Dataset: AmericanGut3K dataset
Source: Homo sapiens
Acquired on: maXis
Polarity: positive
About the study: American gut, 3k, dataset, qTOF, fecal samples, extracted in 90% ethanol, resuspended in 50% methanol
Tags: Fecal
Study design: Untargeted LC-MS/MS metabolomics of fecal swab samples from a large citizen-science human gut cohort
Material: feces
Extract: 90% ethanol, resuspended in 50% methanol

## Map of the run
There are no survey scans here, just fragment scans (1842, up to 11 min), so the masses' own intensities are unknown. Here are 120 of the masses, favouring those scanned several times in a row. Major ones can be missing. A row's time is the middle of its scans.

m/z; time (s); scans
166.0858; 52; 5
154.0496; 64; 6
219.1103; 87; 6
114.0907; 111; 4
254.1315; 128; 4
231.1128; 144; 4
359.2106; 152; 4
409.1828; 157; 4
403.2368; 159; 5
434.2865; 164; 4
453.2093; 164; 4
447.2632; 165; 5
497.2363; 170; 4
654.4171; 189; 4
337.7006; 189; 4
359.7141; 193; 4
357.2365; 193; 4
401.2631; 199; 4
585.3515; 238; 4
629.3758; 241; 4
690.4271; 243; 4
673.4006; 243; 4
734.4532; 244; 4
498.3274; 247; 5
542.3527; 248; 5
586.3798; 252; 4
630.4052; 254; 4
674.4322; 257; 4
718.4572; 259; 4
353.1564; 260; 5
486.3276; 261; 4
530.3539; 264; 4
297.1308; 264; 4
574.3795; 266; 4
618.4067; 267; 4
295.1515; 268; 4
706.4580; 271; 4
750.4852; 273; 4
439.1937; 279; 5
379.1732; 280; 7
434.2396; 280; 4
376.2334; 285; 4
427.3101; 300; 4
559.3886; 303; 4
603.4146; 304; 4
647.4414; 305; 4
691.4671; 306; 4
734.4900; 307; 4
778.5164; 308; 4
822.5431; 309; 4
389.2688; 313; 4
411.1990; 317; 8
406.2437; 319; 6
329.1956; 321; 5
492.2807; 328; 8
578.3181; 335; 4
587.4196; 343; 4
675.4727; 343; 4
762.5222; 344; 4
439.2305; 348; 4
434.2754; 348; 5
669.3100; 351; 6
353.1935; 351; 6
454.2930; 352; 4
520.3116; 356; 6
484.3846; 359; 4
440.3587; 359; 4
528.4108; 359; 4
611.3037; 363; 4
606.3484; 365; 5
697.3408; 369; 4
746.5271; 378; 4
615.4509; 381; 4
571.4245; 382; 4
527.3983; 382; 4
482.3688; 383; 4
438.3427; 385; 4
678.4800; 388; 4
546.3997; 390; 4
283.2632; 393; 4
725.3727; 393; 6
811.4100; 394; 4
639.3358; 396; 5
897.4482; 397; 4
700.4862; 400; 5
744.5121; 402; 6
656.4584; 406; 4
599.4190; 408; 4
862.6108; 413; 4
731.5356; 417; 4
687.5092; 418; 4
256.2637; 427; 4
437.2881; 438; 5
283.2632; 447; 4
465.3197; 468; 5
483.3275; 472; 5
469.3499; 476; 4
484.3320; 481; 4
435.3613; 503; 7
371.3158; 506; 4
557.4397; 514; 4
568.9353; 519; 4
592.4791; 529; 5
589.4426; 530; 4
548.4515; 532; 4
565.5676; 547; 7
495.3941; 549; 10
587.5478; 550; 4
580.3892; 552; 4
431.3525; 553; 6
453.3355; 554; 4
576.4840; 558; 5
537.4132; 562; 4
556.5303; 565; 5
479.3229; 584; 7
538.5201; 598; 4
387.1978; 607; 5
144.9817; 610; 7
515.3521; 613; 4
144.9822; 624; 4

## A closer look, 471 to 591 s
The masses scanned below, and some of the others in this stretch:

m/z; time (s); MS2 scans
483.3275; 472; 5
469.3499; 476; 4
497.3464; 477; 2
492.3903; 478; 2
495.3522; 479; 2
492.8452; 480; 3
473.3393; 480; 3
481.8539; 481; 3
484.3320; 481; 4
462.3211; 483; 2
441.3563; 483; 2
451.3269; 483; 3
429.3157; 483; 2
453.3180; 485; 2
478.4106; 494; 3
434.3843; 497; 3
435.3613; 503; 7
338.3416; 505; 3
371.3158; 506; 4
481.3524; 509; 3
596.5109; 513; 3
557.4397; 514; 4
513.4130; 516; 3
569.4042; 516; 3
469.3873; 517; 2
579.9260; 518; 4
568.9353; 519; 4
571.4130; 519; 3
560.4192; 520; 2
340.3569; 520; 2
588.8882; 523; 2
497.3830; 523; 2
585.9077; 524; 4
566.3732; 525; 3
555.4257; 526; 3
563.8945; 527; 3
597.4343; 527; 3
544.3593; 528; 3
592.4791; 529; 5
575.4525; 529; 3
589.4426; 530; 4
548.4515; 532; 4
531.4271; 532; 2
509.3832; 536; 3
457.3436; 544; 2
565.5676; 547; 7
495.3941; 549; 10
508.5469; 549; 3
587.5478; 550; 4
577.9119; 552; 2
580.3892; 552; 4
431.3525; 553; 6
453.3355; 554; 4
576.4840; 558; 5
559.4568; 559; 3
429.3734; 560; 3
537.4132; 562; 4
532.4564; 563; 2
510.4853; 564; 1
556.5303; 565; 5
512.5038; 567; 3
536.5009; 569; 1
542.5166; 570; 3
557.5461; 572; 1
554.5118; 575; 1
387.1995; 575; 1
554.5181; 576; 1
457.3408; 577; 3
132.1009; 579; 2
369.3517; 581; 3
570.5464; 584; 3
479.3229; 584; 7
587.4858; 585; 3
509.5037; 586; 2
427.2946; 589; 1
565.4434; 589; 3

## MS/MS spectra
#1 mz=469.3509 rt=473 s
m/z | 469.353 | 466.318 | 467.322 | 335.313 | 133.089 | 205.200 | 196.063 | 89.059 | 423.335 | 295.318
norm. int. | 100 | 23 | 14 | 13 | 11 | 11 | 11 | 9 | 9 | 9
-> Fragments with one fitting formula: 89.059 C4H9O2+.

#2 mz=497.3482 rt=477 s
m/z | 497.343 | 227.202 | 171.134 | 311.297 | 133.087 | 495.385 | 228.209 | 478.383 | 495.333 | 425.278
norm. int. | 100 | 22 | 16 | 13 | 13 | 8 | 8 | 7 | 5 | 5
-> Tentative composition C28H49O7+. A better scan would help confirm this.

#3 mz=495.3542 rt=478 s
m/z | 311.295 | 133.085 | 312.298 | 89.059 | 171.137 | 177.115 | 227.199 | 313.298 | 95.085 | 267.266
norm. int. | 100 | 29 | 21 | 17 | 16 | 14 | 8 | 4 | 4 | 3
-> Tentative composition C24H52N2O6P+. A better scan would help confirm this. Confidence 0.74.
Annotated peaks: m/z 95.085 C7H11+ | m/z 171.137 C10H19O2+ | m/z 227.199 C14H27O2+ | m/z 311.295 C20H39O2+

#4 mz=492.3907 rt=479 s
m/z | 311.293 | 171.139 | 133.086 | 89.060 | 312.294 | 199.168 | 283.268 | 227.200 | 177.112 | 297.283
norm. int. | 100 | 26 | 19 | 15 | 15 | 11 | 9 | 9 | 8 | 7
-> Likely formula C26H50O7 ([M+NH4]+, ion C26H54NO7+). A better scan would help confirm this. Confidence 0.80.
Chance of each structure for C26H50O7 [M+NH4]+: 2-[2-[2-(2-octadecanoyloxyethoxy)ethoxy]ethoxy]acetic acid, CCCCCCCCCCCCCCCCCC(=O)OCCOCCOCCOCC(=O)O 0.32 | none of these 0.68
Annotated peaks: m/z 199.168 C12H23O2+ | m/z 227.200 C14H27O2+ | m/z 311.293 C20H39O2+

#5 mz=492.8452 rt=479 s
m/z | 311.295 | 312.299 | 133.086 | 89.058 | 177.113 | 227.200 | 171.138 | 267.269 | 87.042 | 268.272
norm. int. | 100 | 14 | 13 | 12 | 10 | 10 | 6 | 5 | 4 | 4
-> Fragments with one fitting formula: 171.138 C10H19O2+.

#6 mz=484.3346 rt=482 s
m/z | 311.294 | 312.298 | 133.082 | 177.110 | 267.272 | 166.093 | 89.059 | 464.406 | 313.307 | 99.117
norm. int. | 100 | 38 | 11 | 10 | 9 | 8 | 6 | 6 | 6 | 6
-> Fragments with one fitting formula: 99.117 C7H15+, 89.059 C4H9O2+.

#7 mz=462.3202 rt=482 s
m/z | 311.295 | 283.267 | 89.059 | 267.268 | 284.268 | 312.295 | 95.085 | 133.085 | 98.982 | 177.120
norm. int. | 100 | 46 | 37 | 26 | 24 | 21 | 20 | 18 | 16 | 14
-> Tentative composition C27H44NO5+. Confidence 0.80.
Chance of each structure for C27H40O5 [M+NH4]+: CC1CCC2(OC1)OC1CC3C4CCC5CC(O)CCC5(C)C4C(=O)C(=O)C3(C)C1C2C 0.14 | Kammogenin, CC1CCC2(OC1)OC1CC3C4CC=C5CC(O)C(O)CC5(C)C4CC(=O)C3(C)C1C2C 0.13 | CC1COC2(OC3CC4C5CCC6CC(O)CCC6(C)C5CC(=O)C4(C)C3C2C)C(=O)C1 0.10 | Nummularogenin, CC1CCC2(OC1)OC1CC3C4CCC5CC(O)C(=O)CC5(C)C4CC(=O)C3(C)C1C2C 0.05 | none of these 0.58
Annotated peaks: m/z 95.085 C7H11+ | m/z 267.268 C18H35O+ | m/z 311.295 C20H39O2+

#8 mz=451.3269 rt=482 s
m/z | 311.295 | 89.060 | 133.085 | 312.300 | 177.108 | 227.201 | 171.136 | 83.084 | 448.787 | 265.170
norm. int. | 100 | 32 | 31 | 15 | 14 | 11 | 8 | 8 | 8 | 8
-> Fragments with one fitting formula: 89.060 C4H9O2+, 83.084 C6H11+. Formula candidates: C23H47O8+ 0.45.

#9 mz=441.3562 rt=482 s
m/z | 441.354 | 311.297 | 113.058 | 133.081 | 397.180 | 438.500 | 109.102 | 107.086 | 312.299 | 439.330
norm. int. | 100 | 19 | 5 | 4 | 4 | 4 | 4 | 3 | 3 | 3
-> Fragments with one fitting formula: 109.102 C8H13+.

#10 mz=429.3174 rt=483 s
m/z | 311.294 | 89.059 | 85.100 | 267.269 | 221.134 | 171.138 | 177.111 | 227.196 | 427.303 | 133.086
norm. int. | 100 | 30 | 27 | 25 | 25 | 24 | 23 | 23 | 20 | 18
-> Fragments with one fitting formula: 171.138 C10H19O2+, 89.059 C4H9O2+, 85.100 C6H13+.

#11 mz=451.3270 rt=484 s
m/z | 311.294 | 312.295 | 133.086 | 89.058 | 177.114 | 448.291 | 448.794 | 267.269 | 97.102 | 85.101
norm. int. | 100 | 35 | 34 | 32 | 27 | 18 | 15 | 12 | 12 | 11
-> Fragments with one fitting formula: 85.101 C6H13+.

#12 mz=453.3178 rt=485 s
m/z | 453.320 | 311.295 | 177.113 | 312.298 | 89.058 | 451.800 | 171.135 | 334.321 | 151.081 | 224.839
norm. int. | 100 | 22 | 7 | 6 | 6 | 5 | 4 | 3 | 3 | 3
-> Tentative composition C26H45O6+. A better scan would help confirm this.

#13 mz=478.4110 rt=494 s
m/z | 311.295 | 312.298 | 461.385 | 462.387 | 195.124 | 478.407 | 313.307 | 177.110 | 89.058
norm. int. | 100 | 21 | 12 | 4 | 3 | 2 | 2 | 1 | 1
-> The ion is C26H56NO6+. Much of the strong signal is not assigned to this ion.

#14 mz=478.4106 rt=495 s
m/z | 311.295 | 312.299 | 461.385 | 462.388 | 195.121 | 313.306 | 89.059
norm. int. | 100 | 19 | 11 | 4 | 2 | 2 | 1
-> The ion is C26H56NO6+. Much of the strong signal is not assigned to this ion.

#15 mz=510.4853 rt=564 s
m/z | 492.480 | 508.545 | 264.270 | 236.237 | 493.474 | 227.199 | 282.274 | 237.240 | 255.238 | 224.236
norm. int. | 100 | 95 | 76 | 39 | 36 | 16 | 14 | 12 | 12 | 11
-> The ion is C32H64NO3+. A better scan would help confirm this.

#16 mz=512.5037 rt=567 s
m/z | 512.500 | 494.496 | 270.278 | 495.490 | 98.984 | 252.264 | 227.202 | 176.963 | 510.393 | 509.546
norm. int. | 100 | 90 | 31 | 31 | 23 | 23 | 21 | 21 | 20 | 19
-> The ion is C32H66NO3+.

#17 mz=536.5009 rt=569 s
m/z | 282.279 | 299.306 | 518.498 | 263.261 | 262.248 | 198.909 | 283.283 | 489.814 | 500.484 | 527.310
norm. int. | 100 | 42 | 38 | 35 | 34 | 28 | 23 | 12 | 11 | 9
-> The ion is C34H66NO3+. A better scan would help confirm this.

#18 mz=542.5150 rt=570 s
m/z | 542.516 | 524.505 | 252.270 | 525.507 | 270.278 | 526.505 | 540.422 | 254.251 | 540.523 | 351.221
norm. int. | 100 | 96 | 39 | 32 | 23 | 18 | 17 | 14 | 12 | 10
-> Likely formula C33H67NO4 ([M+H]+, ion C33H68NO4+).

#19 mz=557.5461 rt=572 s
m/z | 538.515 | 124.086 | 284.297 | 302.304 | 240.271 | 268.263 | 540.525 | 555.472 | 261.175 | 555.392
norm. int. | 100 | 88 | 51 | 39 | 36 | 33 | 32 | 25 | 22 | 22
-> Not annotated.

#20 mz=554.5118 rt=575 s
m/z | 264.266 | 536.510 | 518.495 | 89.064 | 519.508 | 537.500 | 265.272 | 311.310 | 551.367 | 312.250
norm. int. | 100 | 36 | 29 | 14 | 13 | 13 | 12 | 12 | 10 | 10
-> Tentative composition C34H68NO4+. Much of the strong signal is not assigned to this ion.

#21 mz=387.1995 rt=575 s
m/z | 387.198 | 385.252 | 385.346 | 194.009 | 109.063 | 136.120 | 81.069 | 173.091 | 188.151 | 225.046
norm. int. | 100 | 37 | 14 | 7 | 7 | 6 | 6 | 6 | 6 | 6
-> Fragments with one fitting formula: 173.091 C7H13N2O3+, 81.069 C6H9+.

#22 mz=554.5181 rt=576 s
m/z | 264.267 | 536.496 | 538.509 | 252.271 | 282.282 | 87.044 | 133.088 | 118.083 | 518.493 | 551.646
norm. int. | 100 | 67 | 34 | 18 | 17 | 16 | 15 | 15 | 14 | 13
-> The ion is C34H68NO4+. A better scan would help confirm this.

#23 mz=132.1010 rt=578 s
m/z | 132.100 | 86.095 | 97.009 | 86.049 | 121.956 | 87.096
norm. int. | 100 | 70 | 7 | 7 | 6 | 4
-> Precursor loses CH2O2 to 86.095. Fragments with one fitting formula: 86.095 C5H12N+. Formula candidates: C6H14NO2+ 0.30.

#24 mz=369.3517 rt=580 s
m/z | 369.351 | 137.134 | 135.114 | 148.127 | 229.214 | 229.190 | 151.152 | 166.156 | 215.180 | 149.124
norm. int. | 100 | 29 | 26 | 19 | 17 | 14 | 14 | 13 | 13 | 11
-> Tentative composition C27H45+.

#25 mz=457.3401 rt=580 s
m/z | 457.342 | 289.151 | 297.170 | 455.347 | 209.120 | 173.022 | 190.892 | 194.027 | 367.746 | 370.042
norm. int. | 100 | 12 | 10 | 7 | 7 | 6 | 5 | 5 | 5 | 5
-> Tentative composition C28H45N2O3+. A better scan would help confirm this.

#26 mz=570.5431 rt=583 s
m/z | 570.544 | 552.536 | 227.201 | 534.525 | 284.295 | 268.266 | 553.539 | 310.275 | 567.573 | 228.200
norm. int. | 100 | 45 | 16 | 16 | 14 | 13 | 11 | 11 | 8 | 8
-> Tentative composition C35H72NO4+. Confidence 0.81.
Annotated peaks: m/z 227.201 C14H27O2+ | m/z 284.295 C18H38NO+ | m/z 310.275 C19H36NO2+ | m/z 534.525 C35H68NO2+ (loss of 2 H2O) | m/z 552.536 C35H70NO3+ (loss of H2O) | m/z 570.544 precursor

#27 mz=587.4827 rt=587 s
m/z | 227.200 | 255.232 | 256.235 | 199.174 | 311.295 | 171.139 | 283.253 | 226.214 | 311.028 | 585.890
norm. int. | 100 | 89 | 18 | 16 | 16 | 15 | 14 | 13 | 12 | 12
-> Fragments with one fitting formula: 171.139 C10H19O2+.

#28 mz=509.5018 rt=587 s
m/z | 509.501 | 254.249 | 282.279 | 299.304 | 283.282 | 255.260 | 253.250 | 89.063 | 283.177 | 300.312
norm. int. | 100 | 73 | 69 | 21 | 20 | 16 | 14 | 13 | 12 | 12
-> Tentative composition C32H65N2O2+. A better scan would help confirm this.

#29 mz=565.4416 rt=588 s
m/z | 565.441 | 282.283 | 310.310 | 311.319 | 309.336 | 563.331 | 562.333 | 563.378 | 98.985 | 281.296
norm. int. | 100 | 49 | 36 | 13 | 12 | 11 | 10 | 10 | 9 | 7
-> Tentative composition C32H62NaO6+. This ion alone may not settle the call.

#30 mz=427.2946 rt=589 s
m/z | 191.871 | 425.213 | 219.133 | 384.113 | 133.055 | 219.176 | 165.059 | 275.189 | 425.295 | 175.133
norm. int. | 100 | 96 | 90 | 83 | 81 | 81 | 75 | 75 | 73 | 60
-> Tentative composition C26H39N2O3+. A better scan would help confirm this.

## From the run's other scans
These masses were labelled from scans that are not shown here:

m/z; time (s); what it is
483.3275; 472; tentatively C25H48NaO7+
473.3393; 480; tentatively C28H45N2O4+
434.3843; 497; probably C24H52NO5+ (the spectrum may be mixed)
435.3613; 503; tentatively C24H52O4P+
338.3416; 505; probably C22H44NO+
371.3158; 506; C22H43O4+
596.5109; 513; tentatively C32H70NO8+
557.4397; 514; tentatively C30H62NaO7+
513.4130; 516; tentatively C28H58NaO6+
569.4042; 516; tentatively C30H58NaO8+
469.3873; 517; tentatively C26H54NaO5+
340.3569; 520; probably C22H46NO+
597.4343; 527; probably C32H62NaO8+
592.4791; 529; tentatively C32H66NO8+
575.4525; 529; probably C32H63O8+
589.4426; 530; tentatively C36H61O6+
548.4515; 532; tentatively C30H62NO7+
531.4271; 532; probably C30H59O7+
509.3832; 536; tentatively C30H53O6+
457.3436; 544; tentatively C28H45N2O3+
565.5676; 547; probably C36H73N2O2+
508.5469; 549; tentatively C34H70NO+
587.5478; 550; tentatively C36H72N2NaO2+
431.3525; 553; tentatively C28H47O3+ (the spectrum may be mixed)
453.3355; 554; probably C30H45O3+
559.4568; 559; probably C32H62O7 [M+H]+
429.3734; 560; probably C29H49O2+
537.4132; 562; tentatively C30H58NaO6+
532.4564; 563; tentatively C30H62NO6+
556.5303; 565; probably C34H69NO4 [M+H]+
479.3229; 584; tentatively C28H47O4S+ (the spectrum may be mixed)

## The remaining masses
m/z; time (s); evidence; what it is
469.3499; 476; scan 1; not assigned
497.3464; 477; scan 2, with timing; tentatively C28H49O7+, though it may just be [M+Na]+ of the molecule that gives 492.3903 (C26H50O7)
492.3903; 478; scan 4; probably C26H50O7 [M+NH4]+
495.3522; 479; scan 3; tentatively C24H52N2O6P+
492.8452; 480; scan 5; not assigned
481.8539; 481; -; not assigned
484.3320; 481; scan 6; not assigned
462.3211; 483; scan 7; tentatively C27H44NO5+
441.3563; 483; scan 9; not assigned
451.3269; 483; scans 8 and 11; not assigned
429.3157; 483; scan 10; not assigned
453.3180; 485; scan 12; tentatively C26H45O6+
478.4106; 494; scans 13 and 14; probably C26H56NO6+ (the spectrum may be mixed)
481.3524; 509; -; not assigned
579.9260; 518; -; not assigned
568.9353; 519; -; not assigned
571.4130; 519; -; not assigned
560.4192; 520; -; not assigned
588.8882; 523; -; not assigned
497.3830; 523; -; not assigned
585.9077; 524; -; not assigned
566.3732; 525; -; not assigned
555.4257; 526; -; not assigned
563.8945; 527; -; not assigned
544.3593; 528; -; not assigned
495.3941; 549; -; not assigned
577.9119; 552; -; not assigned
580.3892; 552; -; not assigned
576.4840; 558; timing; probably [M+NH4]+ of the molecule that gives 559.4568 (C32H62O7)
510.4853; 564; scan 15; probably C32H64NO3+
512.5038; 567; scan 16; probably C32H66NO3+
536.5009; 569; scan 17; probably C34H66NO3+
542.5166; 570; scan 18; probably C33H67NO4 [M+H]+
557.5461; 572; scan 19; not assigned
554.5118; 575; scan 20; tentatively C34H68NO4+ (the spectrum may be mixed)
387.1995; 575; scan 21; not assigned
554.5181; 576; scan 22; probably C34H68NO4+
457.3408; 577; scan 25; tentatively C28H45N2O3+
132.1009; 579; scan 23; not assigned
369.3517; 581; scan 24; tentatively C27H45+
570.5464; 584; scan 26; tentatively C35H72NO4+
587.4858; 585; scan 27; not assigned
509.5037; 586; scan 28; tentatively C32H65N2O2+
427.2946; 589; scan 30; tentatively C26H39N2O3+
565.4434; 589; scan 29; tentatively C32H62NaO6+

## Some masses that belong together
- At 559 s, 2 masses probably come from one molecule, C32H62O7: 559.4568 [M+H]+ and 576.4840 [M+NH4]+.